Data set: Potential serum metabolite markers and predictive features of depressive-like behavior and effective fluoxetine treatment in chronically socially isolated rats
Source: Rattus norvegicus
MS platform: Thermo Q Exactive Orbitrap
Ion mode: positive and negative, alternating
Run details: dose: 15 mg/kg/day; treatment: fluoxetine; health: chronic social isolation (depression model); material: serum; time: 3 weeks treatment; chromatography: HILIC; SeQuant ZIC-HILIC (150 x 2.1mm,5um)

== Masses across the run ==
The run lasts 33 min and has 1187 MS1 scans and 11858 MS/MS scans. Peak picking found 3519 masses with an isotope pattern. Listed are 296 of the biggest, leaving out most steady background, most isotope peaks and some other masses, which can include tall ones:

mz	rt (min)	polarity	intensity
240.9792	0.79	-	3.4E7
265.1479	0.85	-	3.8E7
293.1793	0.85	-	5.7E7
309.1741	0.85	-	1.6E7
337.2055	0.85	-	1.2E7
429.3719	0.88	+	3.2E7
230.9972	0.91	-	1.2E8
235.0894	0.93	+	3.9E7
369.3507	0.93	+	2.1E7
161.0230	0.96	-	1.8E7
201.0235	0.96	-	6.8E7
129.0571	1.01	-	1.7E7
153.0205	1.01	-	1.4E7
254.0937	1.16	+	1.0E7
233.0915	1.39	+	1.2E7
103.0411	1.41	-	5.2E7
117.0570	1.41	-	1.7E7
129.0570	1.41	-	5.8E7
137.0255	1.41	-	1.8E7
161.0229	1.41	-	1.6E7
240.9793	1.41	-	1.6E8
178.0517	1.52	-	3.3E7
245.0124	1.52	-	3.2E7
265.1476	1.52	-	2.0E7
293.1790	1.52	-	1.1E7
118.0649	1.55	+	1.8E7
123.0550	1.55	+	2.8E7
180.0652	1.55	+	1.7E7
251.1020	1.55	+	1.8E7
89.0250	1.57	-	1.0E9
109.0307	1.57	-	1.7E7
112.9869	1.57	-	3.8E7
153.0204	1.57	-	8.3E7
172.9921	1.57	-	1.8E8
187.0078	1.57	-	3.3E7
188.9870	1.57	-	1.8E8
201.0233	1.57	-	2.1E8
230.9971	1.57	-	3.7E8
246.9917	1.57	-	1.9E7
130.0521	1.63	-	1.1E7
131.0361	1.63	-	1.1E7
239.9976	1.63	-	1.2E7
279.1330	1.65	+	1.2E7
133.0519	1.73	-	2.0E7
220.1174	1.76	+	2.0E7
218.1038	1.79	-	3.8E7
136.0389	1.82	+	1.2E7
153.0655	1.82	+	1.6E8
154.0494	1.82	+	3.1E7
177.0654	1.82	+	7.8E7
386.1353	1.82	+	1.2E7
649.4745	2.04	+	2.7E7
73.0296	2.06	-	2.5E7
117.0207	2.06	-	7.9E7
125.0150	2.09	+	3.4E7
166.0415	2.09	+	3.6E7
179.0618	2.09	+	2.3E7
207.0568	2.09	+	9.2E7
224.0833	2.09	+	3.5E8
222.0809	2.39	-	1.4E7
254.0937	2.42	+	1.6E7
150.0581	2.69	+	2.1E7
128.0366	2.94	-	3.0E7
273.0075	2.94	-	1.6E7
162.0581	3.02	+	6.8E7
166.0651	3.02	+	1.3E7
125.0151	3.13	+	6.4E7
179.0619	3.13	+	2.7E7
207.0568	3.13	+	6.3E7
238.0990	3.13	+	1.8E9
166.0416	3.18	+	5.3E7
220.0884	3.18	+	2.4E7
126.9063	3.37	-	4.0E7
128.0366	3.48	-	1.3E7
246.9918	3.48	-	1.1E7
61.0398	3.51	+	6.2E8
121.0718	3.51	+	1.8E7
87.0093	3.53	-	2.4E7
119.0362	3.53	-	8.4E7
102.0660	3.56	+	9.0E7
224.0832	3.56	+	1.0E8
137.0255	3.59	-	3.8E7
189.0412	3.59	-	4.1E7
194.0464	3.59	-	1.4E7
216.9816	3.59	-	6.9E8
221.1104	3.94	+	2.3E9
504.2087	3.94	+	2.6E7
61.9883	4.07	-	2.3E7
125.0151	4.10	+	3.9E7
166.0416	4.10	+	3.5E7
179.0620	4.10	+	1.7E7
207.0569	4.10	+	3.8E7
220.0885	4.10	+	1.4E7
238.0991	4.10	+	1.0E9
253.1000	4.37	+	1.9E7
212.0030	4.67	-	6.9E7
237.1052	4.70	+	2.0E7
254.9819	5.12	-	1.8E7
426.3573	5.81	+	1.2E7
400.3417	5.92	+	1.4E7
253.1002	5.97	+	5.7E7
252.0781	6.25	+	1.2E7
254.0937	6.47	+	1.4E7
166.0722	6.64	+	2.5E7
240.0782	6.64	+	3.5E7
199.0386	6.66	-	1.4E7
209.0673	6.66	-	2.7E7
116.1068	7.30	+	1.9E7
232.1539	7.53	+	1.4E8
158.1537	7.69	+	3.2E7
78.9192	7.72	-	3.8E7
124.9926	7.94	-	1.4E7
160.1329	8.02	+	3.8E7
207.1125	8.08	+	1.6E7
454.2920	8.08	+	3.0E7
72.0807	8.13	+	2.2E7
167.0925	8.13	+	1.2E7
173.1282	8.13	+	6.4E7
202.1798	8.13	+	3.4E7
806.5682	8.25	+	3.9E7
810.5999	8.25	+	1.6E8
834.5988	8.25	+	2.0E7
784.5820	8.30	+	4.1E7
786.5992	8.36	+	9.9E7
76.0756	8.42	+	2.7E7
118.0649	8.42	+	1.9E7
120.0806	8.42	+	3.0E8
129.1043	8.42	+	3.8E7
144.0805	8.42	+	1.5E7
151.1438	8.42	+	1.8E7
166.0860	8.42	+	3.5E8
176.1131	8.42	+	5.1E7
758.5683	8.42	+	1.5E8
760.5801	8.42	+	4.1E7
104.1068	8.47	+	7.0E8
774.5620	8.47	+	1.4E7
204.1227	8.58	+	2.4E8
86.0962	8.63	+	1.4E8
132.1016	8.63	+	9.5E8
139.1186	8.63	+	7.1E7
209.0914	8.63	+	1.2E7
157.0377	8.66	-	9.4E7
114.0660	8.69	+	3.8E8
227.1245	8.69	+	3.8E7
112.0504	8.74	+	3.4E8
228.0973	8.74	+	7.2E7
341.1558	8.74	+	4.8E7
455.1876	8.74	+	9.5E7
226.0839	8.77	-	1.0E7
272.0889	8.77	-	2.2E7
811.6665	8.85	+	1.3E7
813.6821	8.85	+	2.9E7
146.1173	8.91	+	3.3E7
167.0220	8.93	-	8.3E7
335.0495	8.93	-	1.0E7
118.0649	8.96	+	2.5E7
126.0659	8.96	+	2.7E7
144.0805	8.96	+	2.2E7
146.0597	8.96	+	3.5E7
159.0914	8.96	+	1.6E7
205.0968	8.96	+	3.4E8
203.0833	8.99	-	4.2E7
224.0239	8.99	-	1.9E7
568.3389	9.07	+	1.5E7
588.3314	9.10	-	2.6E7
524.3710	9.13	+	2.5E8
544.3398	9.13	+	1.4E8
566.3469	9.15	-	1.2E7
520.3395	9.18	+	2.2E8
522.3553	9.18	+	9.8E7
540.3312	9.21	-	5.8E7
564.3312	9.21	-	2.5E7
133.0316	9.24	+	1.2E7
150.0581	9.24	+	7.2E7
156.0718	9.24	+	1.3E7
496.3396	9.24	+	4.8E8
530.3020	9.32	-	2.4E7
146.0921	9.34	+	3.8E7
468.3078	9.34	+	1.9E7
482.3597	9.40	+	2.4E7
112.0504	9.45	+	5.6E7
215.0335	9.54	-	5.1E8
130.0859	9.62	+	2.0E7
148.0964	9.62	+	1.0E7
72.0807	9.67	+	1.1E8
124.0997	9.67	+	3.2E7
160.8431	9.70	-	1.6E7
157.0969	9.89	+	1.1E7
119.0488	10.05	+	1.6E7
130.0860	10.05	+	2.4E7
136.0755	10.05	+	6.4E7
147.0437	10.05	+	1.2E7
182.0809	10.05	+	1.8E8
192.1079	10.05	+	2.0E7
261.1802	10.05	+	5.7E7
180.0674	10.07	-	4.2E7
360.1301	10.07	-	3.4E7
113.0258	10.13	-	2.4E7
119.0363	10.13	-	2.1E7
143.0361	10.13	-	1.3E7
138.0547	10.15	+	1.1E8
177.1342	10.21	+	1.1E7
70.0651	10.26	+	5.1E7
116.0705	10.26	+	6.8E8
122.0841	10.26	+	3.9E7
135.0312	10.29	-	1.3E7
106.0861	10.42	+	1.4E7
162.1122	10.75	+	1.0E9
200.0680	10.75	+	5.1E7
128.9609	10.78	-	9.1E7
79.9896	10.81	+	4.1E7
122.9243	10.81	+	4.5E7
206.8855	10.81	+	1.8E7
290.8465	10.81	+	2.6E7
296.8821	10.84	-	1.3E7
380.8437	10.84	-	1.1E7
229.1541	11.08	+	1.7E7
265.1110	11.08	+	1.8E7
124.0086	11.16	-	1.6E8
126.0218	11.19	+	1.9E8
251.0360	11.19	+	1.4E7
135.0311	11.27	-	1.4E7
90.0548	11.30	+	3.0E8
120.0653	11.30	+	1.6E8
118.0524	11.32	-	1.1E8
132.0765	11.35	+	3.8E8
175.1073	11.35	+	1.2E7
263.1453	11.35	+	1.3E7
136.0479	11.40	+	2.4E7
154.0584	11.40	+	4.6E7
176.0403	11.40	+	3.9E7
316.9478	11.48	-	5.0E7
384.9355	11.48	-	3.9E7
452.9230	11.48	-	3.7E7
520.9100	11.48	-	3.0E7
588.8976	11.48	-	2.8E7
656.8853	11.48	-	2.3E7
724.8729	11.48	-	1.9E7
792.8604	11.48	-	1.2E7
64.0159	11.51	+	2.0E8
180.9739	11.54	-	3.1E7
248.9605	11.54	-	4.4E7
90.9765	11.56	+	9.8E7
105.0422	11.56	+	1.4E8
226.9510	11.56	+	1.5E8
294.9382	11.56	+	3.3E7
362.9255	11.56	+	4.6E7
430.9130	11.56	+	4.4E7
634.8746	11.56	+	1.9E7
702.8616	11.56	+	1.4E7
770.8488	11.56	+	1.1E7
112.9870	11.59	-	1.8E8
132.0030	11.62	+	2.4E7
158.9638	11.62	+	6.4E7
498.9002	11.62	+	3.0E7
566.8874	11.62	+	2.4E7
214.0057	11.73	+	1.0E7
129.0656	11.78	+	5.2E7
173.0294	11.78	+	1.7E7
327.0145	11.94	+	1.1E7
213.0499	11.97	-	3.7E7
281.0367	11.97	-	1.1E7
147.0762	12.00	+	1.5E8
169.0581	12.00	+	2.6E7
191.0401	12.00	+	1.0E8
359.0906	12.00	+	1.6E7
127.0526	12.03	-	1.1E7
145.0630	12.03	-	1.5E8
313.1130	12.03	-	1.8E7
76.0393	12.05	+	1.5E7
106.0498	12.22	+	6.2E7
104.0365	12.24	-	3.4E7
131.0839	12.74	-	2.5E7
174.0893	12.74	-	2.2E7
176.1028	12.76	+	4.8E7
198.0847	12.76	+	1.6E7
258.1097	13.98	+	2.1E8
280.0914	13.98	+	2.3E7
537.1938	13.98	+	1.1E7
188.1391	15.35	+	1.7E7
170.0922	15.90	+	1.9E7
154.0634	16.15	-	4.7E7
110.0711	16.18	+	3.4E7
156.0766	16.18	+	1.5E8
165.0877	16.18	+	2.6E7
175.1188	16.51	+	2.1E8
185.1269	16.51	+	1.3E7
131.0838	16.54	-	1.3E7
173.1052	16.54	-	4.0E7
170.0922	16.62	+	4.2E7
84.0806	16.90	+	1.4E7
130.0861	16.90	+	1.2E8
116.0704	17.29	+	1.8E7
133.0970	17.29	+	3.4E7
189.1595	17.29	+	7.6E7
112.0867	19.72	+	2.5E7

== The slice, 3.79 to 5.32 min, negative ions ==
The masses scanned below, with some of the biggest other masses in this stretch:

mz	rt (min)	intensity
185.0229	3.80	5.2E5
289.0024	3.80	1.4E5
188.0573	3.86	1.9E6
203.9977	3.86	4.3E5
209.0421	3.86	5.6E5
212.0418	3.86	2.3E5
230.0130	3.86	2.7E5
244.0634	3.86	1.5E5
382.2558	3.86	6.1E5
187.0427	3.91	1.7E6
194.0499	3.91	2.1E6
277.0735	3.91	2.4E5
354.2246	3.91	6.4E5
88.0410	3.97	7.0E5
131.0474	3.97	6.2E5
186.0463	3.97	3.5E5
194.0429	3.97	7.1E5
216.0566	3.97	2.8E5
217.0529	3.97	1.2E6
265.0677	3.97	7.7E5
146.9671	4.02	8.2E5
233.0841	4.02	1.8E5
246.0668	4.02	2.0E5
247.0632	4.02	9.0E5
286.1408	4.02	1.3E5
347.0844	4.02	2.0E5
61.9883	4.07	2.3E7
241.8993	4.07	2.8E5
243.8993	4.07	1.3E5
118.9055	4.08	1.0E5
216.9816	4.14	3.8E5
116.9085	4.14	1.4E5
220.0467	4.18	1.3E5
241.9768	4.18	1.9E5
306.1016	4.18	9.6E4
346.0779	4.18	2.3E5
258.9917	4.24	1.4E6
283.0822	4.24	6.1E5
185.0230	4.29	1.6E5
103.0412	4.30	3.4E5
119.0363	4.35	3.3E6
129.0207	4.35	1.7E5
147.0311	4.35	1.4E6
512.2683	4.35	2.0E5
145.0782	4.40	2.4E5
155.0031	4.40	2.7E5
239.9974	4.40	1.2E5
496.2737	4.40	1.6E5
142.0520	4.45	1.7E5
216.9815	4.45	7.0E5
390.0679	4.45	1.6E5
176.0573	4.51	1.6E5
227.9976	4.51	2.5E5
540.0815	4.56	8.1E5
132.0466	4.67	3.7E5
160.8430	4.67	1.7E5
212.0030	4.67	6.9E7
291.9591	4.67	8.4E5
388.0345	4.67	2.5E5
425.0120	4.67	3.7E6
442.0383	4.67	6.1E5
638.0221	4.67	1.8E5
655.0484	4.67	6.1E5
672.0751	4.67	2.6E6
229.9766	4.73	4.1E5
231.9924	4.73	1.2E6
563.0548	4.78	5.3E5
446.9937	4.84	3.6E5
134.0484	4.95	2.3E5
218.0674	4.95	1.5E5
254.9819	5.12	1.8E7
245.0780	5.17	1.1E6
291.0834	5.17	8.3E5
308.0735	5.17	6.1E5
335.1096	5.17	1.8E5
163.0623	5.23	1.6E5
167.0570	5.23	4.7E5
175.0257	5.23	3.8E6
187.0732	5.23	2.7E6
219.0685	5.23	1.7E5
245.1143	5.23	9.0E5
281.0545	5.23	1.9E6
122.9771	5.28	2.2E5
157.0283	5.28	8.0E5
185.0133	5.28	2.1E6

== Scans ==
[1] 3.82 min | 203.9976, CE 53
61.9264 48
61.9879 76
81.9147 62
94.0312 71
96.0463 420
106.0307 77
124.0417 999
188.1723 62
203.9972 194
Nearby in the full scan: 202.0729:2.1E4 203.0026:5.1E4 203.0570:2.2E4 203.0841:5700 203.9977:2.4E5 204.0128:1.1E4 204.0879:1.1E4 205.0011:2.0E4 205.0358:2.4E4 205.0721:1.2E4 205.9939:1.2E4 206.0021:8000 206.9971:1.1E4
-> Losses from the precursor: SO3 to 124.0417.

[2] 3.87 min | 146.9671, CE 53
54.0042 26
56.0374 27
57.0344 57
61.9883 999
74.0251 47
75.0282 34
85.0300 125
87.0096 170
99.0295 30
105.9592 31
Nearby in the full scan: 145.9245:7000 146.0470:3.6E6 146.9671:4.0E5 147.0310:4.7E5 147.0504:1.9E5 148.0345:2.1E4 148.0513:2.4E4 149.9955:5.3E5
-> Not annotated. The spectrum may be mixed.

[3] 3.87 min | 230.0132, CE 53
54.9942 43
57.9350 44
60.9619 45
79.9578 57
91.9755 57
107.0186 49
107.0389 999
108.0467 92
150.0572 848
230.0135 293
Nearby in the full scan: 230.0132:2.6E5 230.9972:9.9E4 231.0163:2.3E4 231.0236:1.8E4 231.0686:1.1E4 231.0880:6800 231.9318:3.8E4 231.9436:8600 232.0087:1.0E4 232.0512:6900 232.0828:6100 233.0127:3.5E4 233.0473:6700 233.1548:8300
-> [M-H]- of C8H9NO5S, probably Paracetamol sulfate, CC(=O)Nc1ccc(OS(=O)(=O)O)cc1. This scan alone may not settle the call.
Candidates for C8H9NO5S [M-H]-, with the chance of each: 0.87 Paracetamol sulfate, CC(=O)Nc1ccc(OS(=O)(=O)O)cc1 | 0.13 something else
Fragment ions: 107.0389 C6H5NO-• | 108.0467 C6H6NO- | 150.0572 C8H8NO2- | 230.0135 C8H8NO5S- precursor

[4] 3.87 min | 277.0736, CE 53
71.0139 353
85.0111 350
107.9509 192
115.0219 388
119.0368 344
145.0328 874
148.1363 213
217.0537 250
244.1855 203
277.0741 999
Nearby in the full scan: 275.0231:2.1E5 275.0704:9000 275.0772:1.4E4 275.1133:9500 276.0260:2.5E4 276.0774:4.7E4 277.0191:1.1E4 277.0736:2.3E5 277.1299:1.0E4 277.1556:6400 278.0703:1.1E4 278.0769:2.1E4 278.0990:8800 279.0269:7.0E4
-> Losses from the precursor: C2H4O2 to 217.0537, C5H8O4 to 145.0328, C6H10O5 to 115.0219.

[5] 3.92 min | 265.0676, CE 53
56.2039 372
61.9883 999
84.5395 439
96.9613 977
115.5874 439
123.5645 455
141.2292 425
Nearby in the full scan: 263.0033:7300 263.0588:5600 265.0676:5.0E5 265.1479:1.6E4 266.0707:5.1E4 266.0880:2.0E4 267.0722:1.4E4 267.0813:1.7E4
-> Tentative composition C8H13N2O8-. This scan alone may not settle the call. Some main peaks are unassigned, so the spectrum may be mixed.

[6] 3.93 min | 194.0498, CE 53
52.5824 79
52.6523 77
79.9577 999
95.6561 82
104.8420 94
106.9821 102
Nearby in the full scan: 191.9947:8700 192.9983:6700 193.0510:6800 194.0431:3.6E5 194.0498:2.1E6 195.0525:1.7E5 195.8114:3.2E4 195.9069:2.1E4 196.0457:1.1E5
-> Likely formula C6H13NO4S ([M-H]-, ion C6H12NO4S-).
Candidates for C6H13NO4S [M-H]-, with the chance of each: 0.25 MES, O=S(=O)(O)CCN1CCOCC1 | 0.75 something else
Fragment ions: 106.9821 C2H3O3S-

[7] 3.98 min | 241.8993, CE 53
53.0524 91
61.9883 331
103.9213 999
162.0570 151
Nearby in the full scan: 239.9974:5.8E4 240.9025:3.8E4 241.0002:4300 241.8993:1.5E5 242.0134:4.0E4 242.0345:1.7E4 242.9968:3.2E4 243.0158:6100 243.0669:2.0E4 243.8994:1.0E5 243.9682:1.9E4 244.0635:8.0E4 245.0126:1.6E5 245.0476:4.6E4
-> Likely inorganic or metal-containing ion. This scan alone may not settle the call.

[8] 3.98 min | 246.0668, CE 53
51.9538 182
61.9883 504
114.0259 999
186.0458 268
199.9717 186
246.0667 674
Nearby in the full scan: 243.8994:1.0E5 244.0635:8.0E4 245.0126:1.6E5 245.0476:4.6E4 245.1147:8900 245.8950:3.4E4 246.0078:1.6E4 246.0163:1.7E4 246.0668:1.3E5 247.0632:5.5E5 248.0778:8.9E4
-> Losses from the precursor: C2H4O2 to 186.0458, C5H8O4 to 114.0259.

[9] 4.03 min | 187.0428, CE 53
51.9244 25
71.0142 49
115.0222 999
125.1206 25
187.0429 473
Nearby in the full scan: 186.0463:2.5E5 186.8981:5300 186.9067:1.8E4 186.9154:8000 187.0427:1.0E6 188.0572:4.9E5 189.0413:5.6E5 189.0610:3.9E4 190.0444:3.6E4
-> Likely formula C8H12O3S ([M-H]-, ion C8H11O3S-). This scan alone may not settle the call.
Fragment ions: 71.0142 C3H3O2- | 115.0222 C5H7OS- | 187.0429 C8H11O3S- precursor

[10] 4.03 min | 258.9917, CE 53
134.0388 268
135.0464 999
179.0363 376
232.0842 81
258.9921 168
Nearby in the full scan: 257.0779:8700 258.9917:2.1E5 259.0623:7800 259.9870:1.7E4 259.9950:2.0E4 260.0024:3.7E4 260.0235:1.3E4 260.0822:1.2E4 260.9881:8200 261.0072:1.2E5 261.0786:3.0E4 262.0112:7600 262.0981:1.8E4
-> Likely formula C9H8O7S ([M-H]-, ion C9H7O7S-). Class: Cinnamic acids and derivatives.
Candidates for C9H8O7S [M-H]-, with the chance of each: 0.12 caffeic acid 3-sulfate, O=C(O)C=Cc1ccc(O)c(OS(=O)(=O)O)c1 | 0.11 Caffeic acid 4-O-sulfate, O=C(O)C=Cc1ccc(OS(=O)(=O)O)c(O)c1 | 0.77 something else
Fragment ions: 134.0388 C8H6O2-• | 135.0464 C8H7O2- | 179.0363 C9H7O4- | 258.9921 C9H7O7S- precursor

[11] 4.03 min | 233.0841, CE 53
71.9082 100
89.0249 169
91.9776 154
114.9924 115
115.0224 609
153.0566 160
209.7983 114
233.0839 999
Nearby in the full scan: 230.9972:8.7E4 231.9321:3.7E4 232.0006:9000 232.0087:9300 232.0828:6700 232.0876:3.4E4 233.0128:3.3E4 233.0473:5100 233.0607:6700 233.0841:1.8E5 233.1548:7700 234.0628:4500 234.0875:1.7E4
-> Formula candidates: C10H17O4S- 0.42.

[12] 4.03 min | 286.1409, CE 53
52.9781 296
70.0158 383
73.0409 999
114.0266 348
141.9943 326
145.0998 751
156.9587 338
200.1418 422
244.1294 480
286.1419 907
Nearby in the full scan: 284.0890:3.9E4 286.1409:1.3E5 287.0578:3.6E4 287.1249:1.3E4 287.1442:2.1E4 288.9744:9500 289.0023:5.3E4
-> Tentative composition C12H20N3O5-. This scan alone may not settle the call.

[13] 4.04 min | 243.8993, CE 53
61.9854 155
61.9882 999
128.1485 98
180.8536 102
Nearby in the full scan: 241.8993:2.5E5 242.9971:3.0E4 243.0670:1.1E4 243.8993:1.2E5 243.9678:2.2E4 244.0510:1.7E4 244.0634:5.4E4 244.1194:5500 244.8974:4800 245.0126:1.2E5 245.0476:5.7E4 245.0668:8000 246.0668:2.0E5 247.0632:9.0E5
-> Likely inorganic or metal-containing ion.

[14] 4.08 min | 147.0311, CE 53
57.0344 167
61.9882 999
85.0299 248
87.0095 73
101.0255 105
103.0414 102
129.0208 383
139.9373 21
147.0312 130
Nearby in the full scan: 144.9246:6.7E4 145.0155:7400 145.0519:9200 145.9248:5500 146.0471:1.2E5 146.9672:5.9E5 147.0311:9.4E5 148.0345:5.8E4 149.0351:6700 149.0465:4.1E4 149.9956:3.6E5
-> Composition C5H7O5-; not identified further.
Fragment ions: 57.0344 C3H5O- | 85.0299 C4H5O2- | 87.0095 C3H3O3- | 101.0255 C4H5O3- | 103.0414 C4H7O3- | 129.0208 C5H5O4- | 147.0312 C5H7O5- precursor

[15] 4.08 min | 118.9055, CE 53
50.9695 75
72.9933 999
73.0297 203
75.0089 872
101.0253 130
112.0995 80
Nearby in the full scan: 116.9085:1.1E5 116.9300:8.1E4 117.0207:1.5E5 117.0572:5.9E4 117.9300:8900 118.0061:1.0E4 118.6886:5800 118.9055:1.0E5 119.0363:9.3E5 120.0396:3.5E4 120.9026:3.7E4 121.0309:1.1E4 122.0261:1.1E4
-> Unassigned. The spectrum may be mixed.

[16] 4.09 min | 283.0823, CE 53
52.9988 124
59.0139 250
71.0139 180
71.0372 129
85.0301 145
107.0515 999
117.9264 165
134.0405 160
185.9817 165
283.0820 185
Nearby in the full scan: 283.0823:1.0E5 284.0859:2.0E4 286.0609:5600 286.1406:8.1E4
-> Likely formula C13H16O7 ([M-H]-, ion C13H15O7-).
Fragment ions: 59.0139 C2H3O2- | 71.0139 C3H3O2- | 85.0301 C4H5O2- | 107.0515 C7H7O- | 283.0820 C13H15O7- precursor

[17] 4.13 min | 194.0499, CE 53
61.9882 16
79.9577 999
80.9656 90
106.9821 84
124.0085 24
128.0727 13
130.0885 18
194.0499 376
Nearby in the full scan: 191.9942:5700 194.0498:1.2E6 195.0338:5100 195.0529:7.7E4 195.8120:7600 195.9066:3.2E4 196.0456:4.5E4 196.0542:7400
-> Likely inorganic or metal-containing ion.

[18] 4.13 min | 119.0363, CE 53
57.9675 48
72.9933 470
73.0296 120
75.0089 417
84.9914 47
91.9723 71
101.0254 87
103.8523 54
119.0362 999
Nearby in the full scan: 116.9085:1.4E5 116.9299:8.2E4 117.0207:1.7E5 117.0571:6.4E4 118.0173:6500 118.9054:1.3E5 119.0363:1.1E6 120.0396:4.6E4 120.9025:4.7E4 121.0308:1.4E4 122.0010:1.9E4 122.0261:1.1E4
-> Losses from the precursor: H2O to 101.0254.

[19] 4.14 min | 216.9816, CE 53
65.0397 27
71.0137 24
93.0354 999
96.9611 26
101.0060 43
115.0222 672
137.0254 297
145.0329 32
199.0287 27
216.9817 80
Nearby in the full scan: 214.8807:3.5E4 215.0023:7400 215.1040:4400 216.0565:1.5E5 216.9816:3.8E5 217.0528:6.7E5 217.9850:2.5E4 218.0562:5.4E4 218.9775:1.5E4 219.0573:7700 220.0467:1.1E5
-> Tentative composition C7H5O6S-. Class: Organic sulfuric acids and derivatives. The spectrum may be mixed.
Fragment ions: 93.0354 C6H5O- | 137.0254 C7H5O3- | 216.9817 C7H5O6S- precursor

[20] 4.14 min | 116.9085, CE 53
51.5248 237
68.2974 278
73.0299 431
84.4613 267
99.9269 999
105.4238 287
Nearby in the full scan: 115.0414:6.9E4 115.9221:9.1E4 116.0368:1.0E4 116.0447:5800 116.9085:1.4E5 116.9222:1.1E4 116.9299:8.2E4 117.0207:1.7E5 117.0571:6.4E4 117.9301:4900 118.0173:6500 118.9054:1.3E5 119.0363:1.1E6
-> Likely inorganic or metal-containing ion. This scan alone may not settle the call. The spectrum may be mixed.

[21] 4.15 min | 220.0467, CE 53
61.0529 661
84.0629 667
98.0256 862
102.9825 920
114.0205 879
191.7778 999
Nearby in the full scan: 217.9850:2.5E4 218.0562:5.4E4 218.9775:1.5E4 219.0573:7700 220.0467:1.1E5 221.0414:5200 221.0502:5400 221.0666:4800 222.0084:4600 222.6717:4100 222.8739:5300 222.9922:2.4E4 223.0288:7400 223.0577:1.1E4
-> Tentative composition C7H10NO7-. This scan alone may not settle the call. Some main peaks are unassigned, so the spectrum may be mixed.

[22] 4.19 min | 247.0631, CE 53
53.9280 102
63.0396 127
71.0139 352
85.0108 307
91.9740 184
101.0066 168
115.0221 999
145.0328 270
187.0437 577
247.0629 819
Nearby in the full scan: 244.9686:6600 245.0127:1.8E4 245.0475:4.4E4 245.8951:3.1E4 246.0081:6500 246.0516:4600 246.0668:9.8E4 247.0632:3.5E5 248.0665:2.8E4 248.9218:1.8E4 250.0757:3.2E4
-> Losses from the precursor: C2H4O2 to 187.0437, C5H8O4 to 115.0221, C6H10O4 to 101.0066, C6H10O5 to 85.0108.

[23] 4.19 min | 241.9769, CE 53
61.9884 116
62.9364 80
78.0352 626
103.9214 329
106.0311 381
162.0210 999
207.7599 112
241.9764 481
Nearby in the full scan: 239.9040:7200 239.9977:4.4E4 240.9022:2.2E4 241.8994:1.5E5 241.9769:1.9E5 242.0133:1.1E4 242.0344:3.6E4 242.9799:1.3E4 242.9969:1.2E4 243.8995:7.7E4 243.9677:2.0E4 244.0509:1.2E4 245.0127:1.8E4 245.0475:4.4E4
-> Tentative composition C8H4NO6S-. The spectrum may be mixed.
Fragment ions: 78.0352 C5H4N- | 106.0311 C6H4NO- | 241.9764 C8H4NO6S- precursor

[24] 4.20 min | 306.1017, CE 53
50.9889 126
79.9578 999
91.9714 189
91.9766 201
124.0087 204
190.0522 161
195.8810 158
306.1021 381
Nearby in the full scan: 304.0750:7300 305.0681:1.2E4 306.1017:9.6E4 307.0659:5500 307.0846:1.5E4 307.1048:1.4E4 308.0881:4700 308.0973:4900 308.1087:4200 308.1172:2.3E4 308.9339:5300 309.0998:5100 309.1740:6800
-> Formula candidates: C12H20NO6S- 0.09.

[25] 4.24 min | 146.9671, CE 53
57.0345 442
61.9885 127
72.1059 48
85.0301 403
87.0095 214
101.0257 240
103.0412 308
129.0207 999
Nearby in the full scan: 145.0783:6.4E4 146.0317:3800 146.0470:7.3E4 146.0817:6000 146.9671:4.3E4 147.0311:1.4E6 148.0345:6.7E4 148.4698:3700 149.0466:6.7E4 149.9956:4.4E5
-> No confident match or formula. The spectrum may be mixed.

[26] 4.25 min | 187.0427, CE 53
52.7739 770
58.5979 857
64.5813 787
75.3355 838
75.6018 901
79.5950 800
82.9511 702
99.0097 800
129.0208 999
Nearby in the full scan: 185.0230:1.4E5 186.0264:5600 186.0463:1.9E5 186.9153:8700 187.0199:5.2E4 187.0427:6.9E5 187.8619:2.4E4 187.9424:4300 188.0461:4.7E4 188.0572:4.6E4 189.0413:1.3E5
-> Tentative composition C8H11O3S-. This scan alone may not settle the call. Some main peaks are unassigned, so the spectrum may be mixed.

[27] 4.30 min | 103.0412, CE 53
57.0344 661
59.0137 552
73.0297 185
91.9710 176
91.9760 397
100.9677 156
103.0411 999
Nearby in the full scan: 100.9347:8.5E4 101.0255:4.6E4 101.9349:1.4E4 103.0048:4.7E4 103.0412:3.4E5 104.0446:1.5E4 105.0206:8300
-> No annotation.

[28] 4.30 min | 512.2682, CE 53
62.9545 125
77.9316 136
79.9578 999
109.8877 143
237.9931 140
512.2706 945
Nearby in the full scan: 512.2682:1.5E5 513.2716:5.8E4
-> Tentative composition C26H42NO7S-.

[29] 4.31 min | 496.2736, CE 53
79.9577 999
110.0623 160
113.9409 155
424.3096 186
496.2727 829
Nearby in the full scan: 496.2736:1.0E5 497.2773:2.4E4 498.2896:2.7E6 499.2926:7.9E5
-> Tentative composition C26H42NO6S-. This scan alone may not settle the call.
Fragment ions: 110.0623 C6H8NO- | 424.3096 C24H42NO5- | 496.2727 C26H42NO6S- precursor

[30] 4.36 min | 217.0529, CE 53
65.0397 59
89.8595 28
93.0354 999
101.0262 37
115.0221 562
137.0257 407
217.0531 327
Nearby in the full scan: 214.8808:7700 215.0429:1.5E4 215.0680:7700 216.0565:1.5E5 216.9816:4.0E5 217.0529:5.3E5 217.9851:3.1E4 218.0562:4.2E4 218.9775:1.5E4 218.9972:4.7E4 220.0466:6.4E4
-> No annotation.

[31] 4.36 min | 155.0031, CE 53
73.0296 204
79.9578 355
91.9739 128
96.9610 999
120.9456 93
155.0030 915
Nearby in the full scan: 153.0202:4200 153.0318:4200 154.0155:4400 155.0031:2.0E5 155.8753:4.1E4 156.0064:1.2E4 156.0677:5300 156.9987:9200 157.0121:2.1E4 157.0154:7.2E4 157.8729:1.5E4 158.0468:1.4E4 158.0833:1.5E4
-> Likely inorganic or metal-containing ion.

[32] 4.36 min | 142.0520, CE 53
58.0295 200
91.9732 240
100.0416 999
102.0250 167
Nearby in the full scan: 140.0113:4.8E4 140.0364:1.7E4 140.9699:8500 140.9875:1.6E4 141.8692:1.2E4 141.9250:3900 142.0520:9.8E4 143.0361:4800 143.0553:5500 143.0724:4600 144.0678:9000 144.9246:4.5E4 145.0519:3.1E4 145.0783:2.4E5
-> Tentative composition C6H8NO3-.
Fragment ions: 58.0295 C2H4NO- | 100.0416 C4H6NO2-

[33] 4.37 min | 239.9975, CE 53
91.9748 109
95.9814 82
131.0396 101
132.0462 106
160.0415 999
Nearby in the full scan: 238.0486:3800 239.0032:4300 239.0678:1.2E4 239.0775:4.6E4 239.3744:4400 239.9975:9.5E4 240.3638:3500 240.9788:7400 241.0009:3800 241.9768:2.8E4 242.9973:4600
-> Tentative composition C9H6NO5S-.
Fragment ions: 132.0462 C8H6NO- | 160.0415 C9H6NO2-

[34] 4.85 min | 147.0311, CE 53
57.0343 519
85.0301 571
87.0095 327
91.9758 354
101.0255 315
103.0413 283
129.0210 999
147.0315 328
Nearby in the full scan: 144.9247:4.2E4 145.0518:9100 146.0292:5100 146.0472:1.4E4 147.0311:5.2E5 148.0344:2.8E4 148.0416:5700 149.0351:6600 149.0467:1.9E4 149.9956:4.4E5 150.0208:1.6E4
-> Composition C5H7O5-; not identified further.
Fragment ions: 57.0343 C3H5O- | 85.0301 C4H5O2- | 87.0095 C3H3O3- | 101.0255 C4H5O3- | 103.0413 C4H7O3- | 147.0315 C5H7O5- precursor

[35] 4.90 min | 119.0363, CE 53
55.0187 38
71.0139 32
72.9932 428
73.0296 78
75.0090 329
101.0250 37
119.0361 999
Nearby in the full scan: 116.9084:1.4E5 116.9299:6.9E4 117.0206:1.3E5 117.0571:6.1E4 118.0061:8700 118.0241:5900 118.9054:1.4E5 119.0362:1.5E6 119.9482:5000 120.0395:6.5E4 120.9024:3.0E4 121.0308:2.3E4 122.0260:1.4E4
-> No annotation.

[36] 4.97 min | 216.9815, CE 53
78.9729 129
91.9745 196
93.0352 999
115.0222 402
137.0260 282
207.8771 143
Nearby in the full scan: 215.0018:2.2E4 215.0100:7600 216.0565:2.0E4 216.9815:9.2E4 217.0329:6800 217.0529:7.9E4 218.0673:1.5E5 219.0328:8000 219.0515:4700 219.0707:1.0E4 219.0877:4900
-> Tentative composition C7H5O6S-. Class: Organic sulfuric acids and derivatives.
Fragment ions: 93.0352 C6H5O-

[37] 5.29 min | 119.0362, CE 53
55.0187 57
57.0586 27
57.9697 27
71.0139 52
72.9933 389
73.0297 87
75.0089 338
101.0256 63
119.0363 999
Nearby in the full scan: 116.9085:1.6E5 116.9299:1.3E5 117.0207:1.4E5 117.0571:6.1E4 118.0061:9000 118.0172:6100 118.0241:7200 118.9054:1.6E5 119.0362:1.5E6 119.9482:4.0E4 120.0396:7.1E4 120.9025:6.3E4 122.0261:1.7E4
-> Losses from the precursor: H2O to 101.0256.

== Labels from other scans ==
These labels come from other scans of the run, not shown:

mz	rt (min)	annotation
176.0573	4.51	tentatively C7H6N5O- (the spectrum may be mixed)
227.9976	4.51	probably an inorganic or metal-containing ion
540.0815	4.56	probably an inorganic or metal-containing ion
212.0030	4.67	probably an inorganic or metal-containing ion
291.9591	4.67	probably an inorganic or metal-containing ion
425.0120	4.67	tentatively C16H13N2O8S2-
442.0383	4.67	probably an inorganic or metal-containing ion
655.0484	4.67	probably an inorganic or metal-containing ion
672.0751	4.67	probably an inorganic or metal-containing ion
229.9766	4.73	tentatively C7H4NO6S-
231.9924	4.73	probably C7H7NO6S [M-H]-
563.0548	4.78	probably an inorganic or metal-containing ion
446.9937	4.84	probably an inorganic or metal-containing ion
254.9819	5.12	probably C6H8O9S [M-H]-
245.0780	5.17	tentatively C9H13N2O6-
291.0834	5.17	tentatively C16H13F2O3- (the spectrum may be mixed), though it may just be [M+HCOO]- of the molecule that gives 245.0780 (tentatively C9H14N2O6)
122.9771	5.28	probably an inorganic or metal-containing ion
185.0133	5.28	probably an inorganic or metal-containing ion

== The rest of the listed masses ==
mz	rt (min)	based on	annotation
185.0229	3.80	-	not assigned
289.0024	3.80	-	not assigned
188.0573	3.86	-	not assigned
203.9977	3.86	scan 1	not assigned
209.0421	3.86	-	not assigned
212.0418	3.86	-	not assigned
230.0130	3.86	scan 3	likely Paracetamol sulfate, C8H9NO5S [M-H]-
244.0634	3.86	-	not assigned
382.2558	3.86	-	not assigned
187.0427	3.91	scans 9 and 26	probably C8H12O3S [M-H]-
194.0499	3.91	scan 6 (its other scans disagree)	probably C6H13NO4S [M-H]-
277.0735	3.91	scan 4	not assigned
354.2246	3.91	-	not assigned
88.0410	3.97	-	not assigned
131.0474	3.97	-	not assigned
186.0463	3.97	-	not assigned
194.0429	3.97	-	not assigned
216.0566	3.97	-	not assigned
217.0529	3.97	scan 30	not assigned
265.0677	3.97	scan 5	tentatively C8H13N2O8- (the spectrum may be mixed)
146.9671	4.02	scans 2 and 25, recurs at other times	not assigned (perhaps background, or a peak's tail)
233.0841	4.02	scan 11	not assigned
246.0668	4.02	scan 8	not assigned
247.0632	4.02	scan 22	not assigned
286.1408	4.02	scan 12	tentatively C12H20N3O5-
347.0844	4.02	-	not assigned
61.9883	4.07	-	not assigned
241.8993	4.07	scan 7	probably an inorganic or metal-containing ion
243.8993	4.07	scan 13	probably an inorganic or metal-containing ion
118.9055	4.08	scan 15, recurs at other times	not assigned (perhaps background, or a peak's tail)
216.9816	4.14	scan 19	tentatively C7H5O6S- (the spectrum may be mixed)
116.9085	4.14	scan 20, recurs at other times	probably an inorganic or metal-containing ion (perhaps background, or a peak's tail)
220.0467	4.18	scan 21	tentatively C7H10NO7- (the spectrum may be mixed)
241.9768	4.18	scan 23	tentatively C8H4NO6S- (the spectrum may be mixed)
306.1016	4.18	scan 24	not assigned
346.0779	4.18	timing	probably [M+NO3]- of the molecule that gives 283.0822 (C13H16O7)
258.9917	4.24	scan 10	probably C9H8O7S [M-H]-
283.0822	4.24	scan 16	probably C13H16O7 [M-H]-
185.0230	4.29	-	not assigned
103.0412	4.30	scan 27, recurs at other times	not assigned (perhaps background, or a peak's tail)
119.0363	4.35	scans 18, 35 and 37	not assigned
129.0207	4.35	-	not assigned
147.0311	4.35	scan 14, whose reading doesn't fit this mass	not assigned
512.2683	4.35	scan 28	tentatively C26H42NO7S-
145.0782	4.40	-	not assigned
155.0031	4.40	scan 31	probably an inorganic or metal-containing ion
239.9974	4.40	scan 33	tentatively C9H6NO5S-
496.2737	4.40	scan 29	tentatively C26H42NO6S-
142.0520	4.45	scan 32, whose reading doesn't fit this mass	not assigned
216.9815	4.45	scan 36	tentatively C7H5O6S-
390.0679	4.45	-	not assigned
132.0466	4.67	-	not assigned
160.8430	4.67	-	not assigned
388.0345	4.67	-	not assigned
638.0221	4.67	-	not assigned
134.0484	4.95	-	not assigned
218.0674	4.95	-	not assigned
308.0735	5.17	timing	probably [M+NO3]- of the molecule that gives 245.0780 (tentatively C9H14N2O6)
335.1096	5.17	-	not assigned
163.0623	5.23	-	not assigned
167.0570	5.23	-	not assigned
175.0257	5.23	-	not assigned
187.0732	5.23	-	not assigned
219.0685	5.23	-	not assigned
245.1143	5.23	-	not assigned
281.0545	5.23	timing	probably [M+Cl]- of the molecule that gives 245.0780 (tentatively C9H14N2O6)
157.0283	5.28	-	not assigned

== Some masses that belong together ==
- At 4.24 min, 2 masses probably come from one molecule, C13H16O7: 283.0822 [M-H]- and 346.0779 [M+NO3]-.
- At 5.17 min, 3 masses probably come from one molecule, C9H14N2O6: 245.0780 [M-H]-, 281.0545 [M+Cl]- and 308.0735 [M+NO3]-.